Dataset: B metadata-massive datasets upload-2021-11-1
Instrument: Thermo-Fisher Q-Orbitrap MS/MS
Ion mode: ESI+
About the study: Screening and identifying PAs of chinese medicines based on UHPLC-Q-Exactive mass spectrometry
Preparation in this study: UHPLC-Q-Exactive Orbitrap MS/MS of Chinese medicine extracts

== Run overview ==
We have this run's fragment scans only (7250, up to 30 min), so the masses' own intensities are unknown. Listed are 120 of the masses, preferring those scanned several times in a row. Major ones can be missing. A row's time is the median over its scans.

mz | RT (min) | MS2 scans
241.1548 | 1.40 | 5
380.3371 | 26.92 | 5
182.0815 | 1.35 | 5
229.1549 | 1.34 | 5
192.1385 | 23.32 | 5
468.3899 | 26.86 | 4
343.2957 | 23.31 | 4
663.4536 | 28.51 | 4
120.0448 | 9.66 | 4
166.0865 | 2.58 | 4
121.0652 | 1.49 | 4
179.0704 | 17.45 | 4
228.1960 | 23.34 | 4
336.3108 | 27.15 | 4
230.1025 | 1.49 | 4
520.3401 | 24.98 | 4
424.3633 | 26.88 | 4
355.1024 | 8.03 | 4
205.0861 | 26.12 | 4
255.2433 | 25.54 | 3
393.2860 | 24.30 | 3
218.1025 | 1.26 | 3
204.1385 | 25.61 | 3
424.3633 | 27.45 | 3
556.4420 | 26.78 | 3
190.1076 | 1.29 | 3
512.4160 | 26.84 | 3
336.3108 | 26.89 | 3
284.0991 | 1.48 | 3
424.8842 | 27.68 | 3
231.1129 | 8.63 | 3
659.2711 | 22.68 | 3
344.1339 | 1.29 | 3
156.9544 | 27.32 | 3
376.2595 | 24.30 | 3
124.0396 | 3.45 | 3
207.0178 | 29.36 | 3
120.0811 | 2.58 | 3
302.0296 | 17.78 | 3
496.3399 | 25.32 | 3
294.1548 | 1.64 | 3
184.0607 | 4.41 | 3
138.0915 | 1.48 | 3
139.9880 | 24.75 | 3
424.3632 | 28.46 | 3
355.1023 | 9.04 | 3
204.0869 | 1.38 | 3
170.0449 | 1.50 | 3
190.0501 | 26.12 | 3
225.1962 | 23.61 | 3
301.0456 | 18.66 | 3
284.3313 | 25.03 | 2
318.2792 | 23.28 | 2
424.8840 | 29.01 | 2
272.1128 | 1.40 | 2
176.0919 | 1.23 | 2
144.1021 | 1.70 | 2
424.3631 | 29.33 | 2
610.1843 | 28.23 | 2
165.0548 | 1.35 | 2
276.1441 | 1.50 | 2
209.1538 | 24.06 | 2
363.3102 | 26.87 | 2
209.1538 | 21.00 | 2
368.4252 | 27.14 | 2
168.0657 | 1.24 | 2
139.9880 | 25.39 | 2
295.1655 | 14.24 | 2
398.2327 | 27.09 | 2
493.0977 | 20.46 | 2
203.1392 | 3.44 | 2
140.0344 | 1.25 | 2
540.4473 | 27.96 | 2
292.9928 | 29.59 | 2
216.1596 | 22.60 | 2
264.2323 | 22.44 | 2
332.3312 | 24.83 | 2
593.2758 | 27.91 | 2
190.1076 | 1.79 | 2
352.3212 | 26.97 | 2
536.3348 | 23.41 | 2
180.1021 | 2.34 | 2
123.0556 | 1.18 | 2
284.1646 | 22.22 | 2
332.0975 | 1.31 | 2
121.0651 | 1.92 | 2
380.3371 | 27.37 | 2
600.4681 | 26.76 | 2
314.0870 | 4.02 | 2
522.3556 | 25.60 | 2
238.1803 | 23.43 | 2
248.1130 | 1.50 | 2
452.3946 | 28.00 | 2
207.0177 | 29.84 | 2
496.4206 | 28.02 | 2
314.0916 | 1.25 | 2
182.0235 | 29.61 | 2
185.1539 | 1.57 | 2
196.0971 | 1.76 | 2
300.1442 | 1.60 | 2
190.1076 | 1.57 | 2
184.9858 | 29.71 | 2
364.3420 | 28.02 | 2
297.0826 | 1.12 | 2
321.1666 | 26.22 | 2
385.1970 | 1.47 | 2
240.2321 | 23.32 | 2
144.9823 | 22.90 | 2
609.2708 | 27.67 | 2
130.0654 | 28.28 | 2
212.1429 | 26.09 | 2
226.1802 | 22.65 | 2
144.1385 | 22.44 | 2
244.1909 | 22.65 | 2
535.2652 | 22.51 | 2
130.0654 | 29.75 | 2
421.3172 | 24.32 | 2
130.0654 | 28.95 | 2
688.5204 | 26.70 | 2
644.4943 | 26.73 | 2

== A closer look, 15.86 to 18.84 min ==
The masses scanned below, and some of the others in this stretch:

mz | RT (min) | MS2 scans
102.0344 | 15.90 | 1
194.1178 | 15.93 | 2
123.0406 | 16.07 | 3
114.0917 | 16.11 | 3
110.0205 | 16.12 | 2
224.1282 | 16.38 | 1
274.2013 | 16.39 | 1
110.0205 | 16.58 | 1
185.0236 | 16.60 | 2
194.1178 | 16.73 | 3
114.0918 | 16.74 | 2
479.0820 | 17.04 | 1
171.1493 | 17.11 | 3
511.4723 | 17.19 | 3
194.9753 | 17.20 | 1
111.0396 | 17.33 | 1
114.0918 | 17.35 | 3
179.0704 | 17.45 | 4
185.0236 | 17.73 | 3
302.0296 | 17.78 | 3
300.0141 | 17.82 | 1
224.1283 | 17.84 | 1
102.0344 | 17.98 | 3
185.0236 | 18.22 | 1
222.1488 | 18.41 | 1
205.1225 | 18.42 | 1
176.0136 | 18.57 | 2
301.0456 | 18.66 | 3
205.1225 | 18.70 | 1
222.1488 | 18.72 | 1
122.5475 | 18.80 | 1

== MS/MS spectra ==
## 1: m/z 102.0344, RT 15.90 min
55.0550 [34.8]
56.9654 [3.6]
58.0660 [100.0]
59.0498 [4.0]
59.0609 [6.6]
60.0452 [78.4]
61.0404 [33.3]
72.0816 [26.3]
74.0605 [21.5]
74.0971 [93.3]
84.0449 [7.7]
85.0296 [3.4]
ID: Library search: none. Formula: undetermined.

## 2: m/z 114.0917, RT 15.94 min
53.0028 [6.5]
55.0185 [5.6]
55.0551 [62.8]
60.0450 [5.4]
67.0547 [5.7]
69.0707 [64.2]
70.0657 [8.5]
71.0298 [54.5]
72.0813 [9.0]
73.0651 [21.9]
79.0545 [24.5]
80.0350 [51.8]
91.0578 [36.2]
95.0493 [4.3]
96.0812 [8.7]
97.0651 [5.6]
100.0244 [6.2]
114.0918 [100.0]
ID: Ion formula C6H12NO+; adduct and structure open. Confidence 0.99.
Fragment ions:
m/z 114.0918 precursor
m/z 97.0651 C6H9O+ loss of NH3
m/z 96.0812 C6H10N+ loss of H2O
m/z 79.0545 C6H7+ loss of H2O + NH3
m/z 73.0651 C4H9O+ loss of C2H3N
m/z 72.0813 C4H10N+ loss of C2H2O
m/z 70.0657 C4H8N+ loss of C2H4O
m/z 69.0707 C5H9+ loss of CH3NO
m/z 67.0547 C5H7+ loss of CH5NO
m/z 60.0450 C2H6NO+ loss of C4H6
m/z 55.0551 C4H7+ loss of C2H5NO
m/z 55.0185 C3H3O+ loss of C3H9N
m/z 53.0028 C3HO+

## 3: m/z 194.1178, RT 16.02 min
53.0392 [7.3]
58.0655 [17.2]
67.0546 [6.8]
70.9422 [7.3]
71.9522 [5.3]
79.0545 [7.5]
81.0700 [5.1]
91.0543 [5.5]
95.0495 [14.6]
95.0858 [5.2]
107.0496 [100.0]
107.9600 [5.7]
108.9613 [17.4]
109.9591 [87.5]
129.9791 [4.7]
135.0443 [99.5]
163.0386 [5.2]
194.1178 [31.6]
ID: Likely formula C11H15NO2 ([M+H]+, ion C11H16NO2+). Confidence 0.93.
Fragment ions:
m/z 194.1178 precursor
m/z 135.0443 C8H7O2+ loss of C3H9N
m/z 107.0496 C7H7O+ loss of C4H9NO
m/z 95.0858 C7H11+ loss of C4H5NO2
m/z 95.0495 C6H7O+ loss of C5H9NO
m/z 91.0543 C7H7+
m/z 81.0700 C6H9+
m/z 79.0545 C6H7+
m/z 67.0546 C5H7+
m/z 58.0655 C3H8N+
m/z 53.0392 C4H5+

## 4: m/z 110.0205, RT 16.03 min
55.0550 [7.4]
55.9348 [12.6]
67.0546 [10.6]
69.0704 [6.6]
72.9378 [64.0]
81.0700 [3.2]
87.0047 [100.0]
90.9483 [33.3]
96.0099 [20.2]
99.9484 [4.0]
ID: Reads as inorganic or metal-containing ion. Confidence 0.80.

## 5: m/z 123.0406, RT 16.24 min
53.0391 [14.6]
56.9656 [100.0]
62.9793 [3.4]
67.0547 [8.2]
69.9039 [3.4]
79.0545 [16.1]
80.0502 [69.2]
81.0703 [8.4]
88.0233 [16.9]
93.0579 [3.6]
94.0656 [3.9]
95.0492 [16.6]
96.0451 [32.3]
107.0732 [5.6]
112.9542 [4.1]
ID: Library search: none. Formula: undetermined. Fragments with one fitting formula: 67.0547 C5H7+, 53.0391 C4H5+.

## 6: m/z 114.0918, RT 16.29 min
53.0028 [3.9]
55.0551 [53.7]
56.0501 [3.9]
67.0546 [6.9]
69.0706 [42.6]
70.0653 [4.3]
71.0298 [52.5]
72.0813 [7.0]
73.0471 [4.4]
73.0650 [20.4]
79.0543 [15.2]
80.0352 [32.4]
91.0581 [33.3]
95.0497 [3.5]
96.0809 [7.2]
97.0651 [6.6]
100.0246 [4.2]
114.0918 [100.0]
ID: Ion formula C6H12NO+; adduct and structure open. Confidence 0.99.
Fragment ions:
m/z 114.0918 precursor
m/z 97.0651 C6H9O+ loss of NH3
m/z 96.0809 C6H10N+ loss of H2O
m/z 79.0543 C6H7+ loss of H2O + NH3
m/z 73.0650 C4H9O+ loss of C2H3N
m/z 72.0813 C4H10N+ loss of C2H2O
m/z 70.0653 C4H8N+ loss of C2H4O
m/z 69.0706 C5H9+ loss of CH3NO
m/z 67.0546 C5H7+ loss of CH5NO
m/z 56.0501 C3H6N+ loss of C3H6O
m/z 55.0551 C4H7+ loss of C2H5NO
m/z 53.0028 C3HO+

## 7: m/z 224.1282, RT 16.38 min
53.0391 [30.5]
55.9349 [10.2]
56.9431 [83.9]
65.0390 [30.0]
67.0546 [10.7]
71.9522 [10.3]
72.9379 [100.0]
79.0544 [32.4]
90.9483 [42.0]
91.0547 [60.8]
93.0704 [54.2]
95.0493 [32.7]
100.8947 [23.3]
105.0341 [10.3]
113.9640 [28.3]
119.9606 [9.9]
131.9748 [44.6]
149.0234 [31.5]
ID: Ion formula C12H18NO3+; adduct and structure open. Some main peaks are unassigned, so the spectrum may be mixed.

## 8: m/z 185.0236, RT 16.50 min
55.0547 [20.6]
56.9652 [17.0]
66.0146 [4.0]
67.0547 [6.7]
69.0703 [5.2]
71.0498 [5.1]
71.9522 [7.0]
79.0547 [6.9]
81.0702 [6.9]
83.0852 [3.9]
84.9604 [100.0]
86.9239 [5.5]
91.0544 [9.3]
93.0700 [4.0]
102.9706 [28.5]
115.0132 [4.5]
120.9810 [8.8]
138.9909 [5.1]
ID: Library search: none. Formula: undetermined. Fragments with one fitting formula: 71.0498 C4H7O+.

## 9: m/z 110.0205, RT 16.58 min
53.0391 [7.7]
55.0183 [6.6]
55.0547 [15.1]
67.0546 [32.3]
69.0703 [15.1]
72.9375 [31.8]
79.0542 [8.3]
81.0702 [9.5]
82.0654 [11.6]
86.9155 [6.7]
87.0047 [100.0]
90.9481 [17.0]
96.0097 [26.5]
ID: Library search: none. Formula: undetermined. Fragments with one fitting formula: 55.0183 C3H3O+.

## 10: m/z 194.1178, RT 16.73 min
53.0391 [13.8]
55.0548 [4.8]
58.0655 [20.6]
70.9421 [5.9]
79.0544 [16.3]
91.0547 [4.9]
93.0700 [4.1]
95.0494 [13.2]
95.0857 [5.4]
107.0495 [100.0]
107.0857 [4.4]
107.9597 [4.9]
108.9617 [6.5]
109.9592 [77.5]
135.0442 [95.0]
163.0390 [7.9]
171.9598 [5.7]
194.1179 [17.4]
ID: Likely formula C11H15NO2 ([M+H]+, ion C11H16NO2+). Confidence 0.92.
Fragment ions:
m/z 194.1179 precursor
m/z 135.0442 C8H7O2+ loss of C3H9N
m/z 107.0857 C8H11+ loss of C3H5NO2
m/z 107.0495 C7H7O+ loss of C4H9NO
m/z 95.0857 C7H11+ loss of C4H5NO2
m/z 95.0494 C6H7O+ loss of C5H9NO
m/z 93.0700 C7H9+
m/z 91.0547 C7H7+
m/z 79.0544 C6H7+
m/z 58.0655 C3H8N+
m/z 55.0548 C4H7+
m/z 53.0391 C4H5+

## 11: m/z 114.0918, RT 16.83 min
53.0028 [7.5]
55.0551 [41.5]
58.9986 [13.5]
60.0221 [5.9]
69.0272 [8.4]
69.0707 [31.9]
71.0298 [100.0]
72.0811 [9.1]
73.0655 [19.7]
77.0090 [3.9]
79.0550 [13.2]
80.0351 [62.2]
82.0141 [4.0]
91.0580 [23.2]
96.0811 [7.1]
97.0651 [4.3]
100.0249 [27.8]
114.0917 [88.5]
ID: Ion formula C6H12NO+; adduct and structure open. Some main peaks are unassigned, so the spectrum may be mixed.

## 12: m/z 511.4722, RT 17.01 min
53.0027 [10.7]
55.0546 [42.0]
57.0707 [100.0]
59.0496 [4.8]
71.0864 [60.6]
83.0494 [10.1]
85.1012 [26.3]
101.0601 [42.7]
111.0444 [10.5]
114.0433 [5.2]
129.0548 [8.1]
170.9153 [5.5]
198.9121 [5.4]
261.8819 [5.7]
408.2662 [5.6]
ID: Ion formula C32H63O4+; adduct and structure open. Confidence 0.98. Likely class: Fatty Acyls.
Fragment ions:
m/z 129.0548 C6H9O3+
m/z 111.0444 C6H7O2+
m/z 101.0601 C5H9O2+
m/z 85.1012 C6H13+
m/z 83.0494 C5H7O+
m/z 71.0864 C5H11+
m/z 59.0496 C3H7O+
m/z 57.0707 C4H9+
m/z 55.0546 C4H7+
m/z 53.0027 C3HO+

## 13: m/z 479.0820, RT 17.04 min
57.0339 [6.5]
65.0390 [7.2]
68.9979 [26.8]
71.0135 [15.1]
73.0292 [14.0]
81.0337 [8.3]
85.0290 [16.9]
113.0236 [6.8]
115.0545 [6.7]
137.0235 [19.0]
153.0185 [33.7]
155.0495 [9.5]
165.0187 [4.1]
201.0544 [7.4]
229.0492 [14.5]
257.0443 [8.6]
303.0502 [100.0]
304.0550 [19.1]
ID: Quercetin-3-O-glucuronide, C21H18O13, [M+H]+, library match (level 2). SMILES O=C(O)C1OC(Oc2c(-c3ccc(O)c(O)c3)oc3cc(O)cc(O)c3c2=O)C(O)C(O)C1O Stereochemistry is not determined. Class: Phenylpropanoids and polyketides > Flavonoids.
Fragment ions:
m/z 303.0502 C15H11O7+
m/z 257.0443 C14H9O5+
m/z 229.0492 C13H9O4+
m/z 201.0544 C12H9O3+
m/z 165.0187 C8H5O4+
m/z 155.0495 C11H7O+
m/z 153.0185 C7H5O4+
m/z 137.0235 C7H5O3+
m/z 115.0545 C9H7+
m/z 113.0236 C5H5O3+
m/z 85.0290 C4H5O2+
m/z 81.0337 C5H5O+
m/z 73.0292 C3H5O2+
m/z 71.0135 C3H3O2+
m/z 68.9979 C3HO2+
m/z 65.0390 C5H5+
m/z 57.0339 C3H5O+

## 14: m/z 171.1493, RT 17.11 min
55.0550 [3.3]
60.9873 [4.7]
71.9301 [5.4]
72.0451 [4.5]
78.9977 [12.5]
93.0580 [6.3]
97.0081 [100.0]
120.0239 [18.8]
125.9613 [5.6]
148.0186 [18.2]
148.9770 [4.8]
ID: Ion formula probably C9H19N2O+. This spectrum alone may not be enough to confirm it. Some main peaks are unassigned, so the spectrum may be mixed.

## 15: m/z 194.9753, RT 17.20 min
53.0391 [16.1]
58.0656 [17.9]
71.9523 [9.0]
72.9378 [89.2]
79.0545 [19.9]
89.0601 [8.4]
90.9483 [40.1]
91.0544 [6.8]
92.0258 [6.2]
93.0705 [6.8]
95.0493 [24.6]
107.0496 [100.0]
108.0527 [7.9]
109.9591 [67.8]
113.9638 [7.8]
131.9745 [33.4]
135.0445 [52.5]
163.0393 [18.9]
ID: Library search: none. Formula: undetermined.

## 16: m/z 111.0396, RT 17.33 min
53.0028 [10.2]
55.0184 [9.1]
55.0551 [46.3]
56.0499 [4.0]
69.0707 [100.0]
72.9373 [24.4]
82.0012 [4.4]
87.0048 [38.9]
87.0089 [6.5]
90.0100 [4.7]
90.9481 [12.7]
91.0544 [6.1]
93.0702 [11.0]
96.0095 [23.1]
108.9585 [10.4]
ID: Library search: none. Formula: undetermined.

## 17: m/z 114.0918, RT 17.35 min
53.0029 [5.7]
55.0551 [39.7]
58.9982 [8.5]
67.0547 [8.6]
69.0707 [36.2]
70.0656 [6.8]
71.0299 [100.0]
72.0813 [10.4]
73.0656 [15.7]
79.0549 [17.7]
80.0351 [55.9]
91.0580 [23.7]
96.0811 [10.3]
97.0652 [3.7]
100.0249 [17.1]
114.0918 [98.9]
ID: Ion formula C6H12NO+; adduct and structure open.

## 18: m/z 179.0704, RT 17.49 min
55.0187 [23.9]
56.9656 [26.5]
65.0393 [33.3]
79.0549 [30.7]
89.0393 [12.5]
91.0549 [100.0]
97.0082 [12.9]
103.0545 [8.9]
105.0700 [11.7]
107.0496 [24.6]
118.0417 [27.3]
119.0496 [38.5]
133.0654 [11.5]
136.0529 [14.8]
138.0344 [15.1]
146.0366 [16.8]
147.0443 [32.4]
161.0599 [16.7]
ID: Likely formula C10H10O3 ([M+H]+, ion C10H11O3+). Confidence 0.95.
Fragment ions:
m/z 161.0599 C10H9O2+ loss of H2O
m/z 147.0443 C9H7O2+ loss of CH4O
m/z 146.0366 C9H6O2+•
m/z 136.0529 C8H8O2+•
m/z 133.0654 C9H9O+ loss of CH2O2
m/z 119.0496 C8H7O+ loss of C2H4O2
m/z 118.0417 C8H6O+•
m/z 107.0496 C7H7O+ loss of C3H4O2
m/z 105.0700 C8H9+ loss of C2H2O3
m/z 103.0545 C8H7+ loss of C2H4O3
m/z 91.0549 C7H7+ loss of C3H4O3
m/z 89.0393 C7H5+ loss of C3H6O3
m/z 79.0549 C6H7+
m/z 65.0393 C5H5+
m/z 55.0187 C3H3O+
Chance of each structure for C10H10O3 [M+H]+:
Coniferyl aldehyde, COc1cc(C=CC=O)ccc1O, p=0.12
3-(3-hydroxy-4-methoxyphenyl)prop-2-enal, COc1ccc(C=CC=O)cc1O, p=0.08
7-methoxy-2H-chromen-8-ol, COc1ccc2c(c1O)OCC=C2, p=0.03
something else, p=0.77

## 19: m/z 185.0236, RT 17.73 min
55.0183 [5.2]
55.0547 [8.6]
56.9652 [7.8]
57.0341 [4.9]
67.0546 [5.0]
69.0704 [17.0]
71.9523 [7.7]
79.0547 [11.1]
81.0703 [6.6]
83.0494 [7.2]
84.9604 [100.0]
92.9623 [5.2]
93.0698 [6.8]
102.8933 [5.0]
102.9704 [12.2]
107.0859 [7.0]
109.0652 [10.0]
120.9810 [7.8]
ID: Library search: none. Formula: undetermined.

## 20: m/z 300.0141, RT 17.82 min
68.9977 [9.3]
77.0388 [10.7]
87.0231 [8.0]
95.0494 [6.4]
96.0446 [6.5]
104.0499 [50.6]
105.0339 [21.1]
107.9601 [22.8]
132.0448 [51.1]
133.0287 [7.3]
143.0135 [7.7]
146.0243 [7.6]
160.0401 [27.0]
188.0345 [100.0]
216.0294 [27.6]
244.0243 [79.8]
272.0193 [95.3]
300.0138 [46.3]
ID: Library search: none. Candidate ion formulas, none certain: C12H8F2NO4S+, score 0.18. Precursor loses CO to 272.0193. Fragments with one fitting formula: 96.0446 C5H6NO+, 95.0494 C6H7O+, 77.0388 C6H5+.

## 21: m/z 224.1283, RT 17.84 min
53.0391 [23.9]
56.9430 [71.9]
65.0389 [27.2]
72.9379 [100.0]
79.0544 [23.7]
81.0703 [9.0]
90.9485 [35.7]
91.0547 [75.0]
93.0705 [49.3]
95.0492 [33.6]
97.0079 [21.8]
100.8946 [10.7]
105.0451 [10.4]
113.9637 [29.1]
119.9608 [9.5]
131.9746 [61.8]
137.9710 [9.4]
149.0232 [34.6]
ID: Ion formula C12H18NO3+; adduct and structure open. Some main peaks are unassigned, so the spectrum may be mixed.

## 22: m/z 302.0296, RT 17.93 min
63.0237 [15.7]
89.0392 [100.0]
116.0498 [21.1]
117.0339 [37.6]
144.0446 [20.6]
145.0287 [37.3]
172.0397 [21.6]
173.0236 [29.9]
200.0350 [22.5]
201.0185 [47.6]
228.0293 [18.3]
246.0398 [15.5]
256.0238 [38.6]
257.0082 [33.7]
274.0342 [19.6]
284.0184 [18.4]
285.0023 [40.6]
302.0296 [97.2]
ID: Likely formula C14H7NO7 ([M+H]+, ion C14H8NO7+). Confidence 0.95.
Fragment ions:
m/z 302.0296 precursor
m/z 246.0398 C12H8NO5+ loss of C2O2
m/z 200.0350 C11H6NO3+
m/z 172.0397 C10H6NO2+
m/z 145.0287 C9H5O2+
m/z 117.0339 C8H5O+
m/z 63.0237 C5H3+
Chance of each structure for C14H7NO7 [M+H]+:
Nc1c(O)cc2c(=O)oc3c(O)c(O)cc4c(=O)oc1c2c34, p=0.20
Nc1cc2c(=O)oc3c(O)c(O)cc4c(=O)oc(c1O)c2c34 (in silico), p=0.06
something else, p=0.74

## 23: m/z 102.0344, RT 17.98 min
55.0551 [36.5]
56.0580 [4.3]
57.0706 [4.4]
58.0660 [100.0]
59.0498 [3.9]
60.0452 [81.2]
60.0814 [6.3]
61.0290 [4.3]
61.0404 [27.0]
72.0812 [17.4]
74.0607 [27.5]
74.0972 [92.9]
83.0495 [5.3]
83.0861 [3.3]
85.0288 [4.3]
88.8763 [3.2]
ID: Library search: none. Formula: undetermined.

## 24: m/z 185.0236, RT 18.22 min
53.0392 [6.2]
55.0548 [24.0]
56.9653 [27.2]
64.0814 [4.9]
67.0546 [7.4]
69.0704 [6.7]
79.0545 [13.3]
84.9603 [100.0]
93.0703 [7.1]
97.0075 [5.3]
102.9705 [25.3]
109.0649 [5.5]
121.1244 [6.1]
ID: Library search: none. Formula: undetermined.

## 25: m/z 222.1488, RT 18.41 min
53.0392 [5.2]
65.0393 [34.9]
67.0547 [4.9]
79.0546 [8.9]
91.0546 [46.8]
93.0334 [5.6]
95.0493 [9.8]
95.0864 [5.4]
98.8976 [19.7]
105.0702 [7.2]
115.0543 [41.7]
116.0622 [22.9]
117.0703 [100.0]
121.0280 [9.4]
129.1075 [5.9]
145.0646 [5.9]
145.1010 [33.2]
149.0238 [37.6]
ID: Likely formula C13H16O2 ([M+NH4]+, ion C13H20NO2+). Confidence 0.88.
Fragment ions:
m/z 145.1010 C11H13+ loss of C2H7NO2
m/z 145.0646 C10H9O+
m/z 121.0280 C7H5O2+
m/z 117.0703 C9H9+
m/z 116.0622 C9H8+•
m/z 115.0543 C9H7+
m/z 105.0702 C8H9+
m/z 95.0864 C7H11+
m/z 95.0493 C6H7O+
m/z 93.0334 C6H5O+
m/z 91.0546 C7H7+
m/z 79.0546 C6H7+
m/z 67.0547 C5H7+
m/z 65.0393 C5H5+
m/z 53.0392 C4H5+
Chance of each structure for C13H16O2 [M+NH4]+:
3-(4-ethylphenyl)prop-2-enyl acetate, CCc1ccc(C=CCOC(C)=O)cc1, p=0.40
3-(3-ethylphenyl)prop-2-enyl acetate, CCc1cccc(C=CCOC(C)=O)c1, p=0.04
something else, p=0.56

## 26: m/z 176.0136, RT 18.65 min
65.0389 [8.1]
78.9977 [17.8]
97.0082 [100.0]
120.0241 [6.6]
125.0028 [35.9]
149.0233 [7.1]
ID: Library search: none. Formula: undetermined.

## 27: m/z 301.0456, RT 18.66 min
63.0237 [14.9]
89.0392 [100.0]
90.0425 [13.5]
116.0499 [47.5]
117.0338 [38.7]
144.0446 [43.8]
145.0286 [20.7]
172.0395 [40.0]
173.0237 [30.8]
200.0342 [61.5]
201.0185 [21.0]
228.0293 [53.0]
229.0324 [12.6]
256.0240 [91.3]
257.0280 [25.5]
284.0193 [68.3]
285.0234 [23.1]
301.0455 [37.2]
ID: Likely formula C14H8N2O6 ([M+H]+, ion C14H9N2O6+). Confidence 0.94.
Fragment ions:
m/z 301.0455 precursor
m/z 200.0342 C11H6NO3+
m/z 172.0395 C10H6NO2+
m/z 145.0286 C9H5O2+
m/z 144.0446 C9H6NO+
m/z 117.0338 C8H5O+
m/z 116.0499 C8H6N+
m/z 89.0392 C7H5+
m/z 63.0237 C5H3+

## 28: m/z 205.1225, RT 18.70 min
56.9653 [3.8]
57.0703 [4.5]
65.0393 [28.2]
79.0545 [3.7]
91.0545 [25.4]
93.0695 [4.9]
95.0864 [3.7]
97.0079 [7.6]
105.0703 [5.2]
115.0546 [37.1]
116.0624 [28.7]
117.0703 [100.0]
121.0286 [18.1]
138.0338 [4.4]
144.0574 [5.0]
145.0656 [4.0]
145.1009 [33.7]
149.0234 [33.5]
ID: Ion formula C13H17O2+; adduct and structure open. Confidence 0.99.
Fragment ions:
m/z 145.1009 C11H13+ loss of C2H4O2
m/z 145.0656 C10H9O+ loss of C3H8O
m/z 121.0286 C7H5O2+ loss of C6H12
m/z 117.0703 C9H9+ loss of C4H8O2
m/z 116.0624 C9H8+•
m/z 115.0546 C9H7+ loss of C4H10O2
m/z 105.0703 C8H9+
m/z 93.0695 C7H9+
m/z 91.0545 C7H7+
m/z 65.0393 C5H5+
m/z 57.0703 C4H9+
Chance of each structure for C13H16O2 [M+H]+:
3-(4-ethylphenyl)prop-2-enyl acetate, CCc1ccc(C=CCOC(C)=O)cc1, p=0.14
something else, p=0.86

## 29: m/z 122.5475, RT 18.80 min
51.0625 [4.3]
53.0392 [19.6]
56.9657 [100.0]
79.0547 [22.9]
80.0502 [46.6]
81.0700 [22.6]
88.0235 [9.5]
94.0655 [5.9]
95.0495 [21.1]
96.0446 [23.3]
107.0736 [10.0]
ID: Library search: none. Formula: undetermined.

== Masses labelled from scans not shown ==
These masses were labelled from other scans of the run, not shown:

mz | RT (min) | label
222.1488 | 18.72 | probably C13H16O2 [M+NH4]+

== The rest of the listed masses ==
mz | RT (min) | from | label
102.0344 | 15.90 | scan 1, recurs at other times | no label (perhaps background, or a peak's tail)
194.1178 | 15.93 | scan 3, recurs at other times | probably C11H15NO2 [M+H]+ (perhaps background, or a peak's tail)
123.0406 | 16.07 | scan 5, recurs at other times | no label (perhaps background, or a peak's tail)
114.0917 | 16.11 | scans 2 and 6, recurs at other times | C6H12NO+ (perhaps background, or a peak's tail)
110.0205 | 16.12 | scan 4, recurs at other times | probably an inorganic or metal-containing ion (perhaps background, or a peak's tail)
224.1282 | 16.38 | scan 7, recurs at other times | probably C12H18NO3+ (the spectrum may be mixed) (perhaps background, or a peak's tail)
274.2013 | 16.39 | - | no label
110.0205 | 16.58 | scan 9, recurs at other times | no label (perhaps background, or a peak's tail)
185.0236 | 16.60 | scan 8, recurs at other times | no label (perhaps background, or a peak's tail)
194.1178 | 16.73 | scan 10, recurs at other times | probably C11H15NO2 [M+H]+ (perhaps background, or a peak's tail)
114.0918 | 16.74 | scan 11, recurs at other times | probably C6H12NO+ (the spectrum may be mixed) (perhaps background, or a peak's tail)
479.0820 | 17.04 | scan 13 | putatively Quercetin-3-O-glucuronide or an isomer, C21H18O13 [M+H]+
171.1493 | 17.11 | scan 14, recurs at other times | tentatively C9H19N2O+ (the spectrum may be mixed) (perhaps background, or a peak's tail)
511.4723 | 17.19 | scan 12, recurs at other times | C32H63O4+ (perhaps background, or a peak's tail)
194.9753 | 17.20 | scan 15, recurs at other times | no label (perhaps background, or a peak's tail)
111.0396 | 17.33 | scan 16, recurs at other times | no label (perhaps background, or a peak's tail)
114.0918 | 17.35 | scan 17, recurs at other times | probably C6H12NO+ (perhaps background, or a peak's tail)
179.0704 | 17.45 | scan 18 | probably C10H10O3 [M+H]+
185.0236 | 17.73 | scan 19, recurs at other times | no label (perhaps background, or a peak's tail)
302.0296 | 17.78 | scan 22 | probably C14H7NO7 [M+H]+
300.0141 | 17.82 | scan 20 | no label
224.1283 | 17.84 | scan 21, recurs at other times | probably C12H18NO3+ (the spectrum may be mixed) (perhaps background, or a peak's tail)
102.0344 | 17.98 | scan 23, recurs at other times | no label (perhaps background, or a peak's tail)
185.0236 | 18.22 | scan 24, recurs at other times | no label (perhaps background, or a peak's tail)
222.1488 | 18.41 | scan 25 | probably C13H16O2 [M+NH4]+
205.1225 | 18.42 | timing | probably [M+H]+ of the molecule that gives 222.1488 (C13H16O2)
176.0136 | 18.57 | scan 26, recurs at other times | no label (perhaps background, or a peak's tail)
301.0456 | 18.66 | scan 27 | probably C14H8N2O6 [M+H]+
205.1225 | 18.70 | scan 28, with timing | probably [M+H]+ of the molecule that gives 222.1488 (C13H16O2)
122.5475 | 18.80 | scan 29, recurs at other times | no label (perhaps background, or a peak's tail)

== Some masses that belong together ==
- At 18.41 min, 2 masses probably come from one molecule, C13H16O2: 222.1488 [M+NH4]+ and 205.1225 [M+H]+.
- At 18.72 min, 2 masses probably come from one molecule, C13H16O2: 222.1488 [M+NH4]+ and 205.1225 [M+H]+.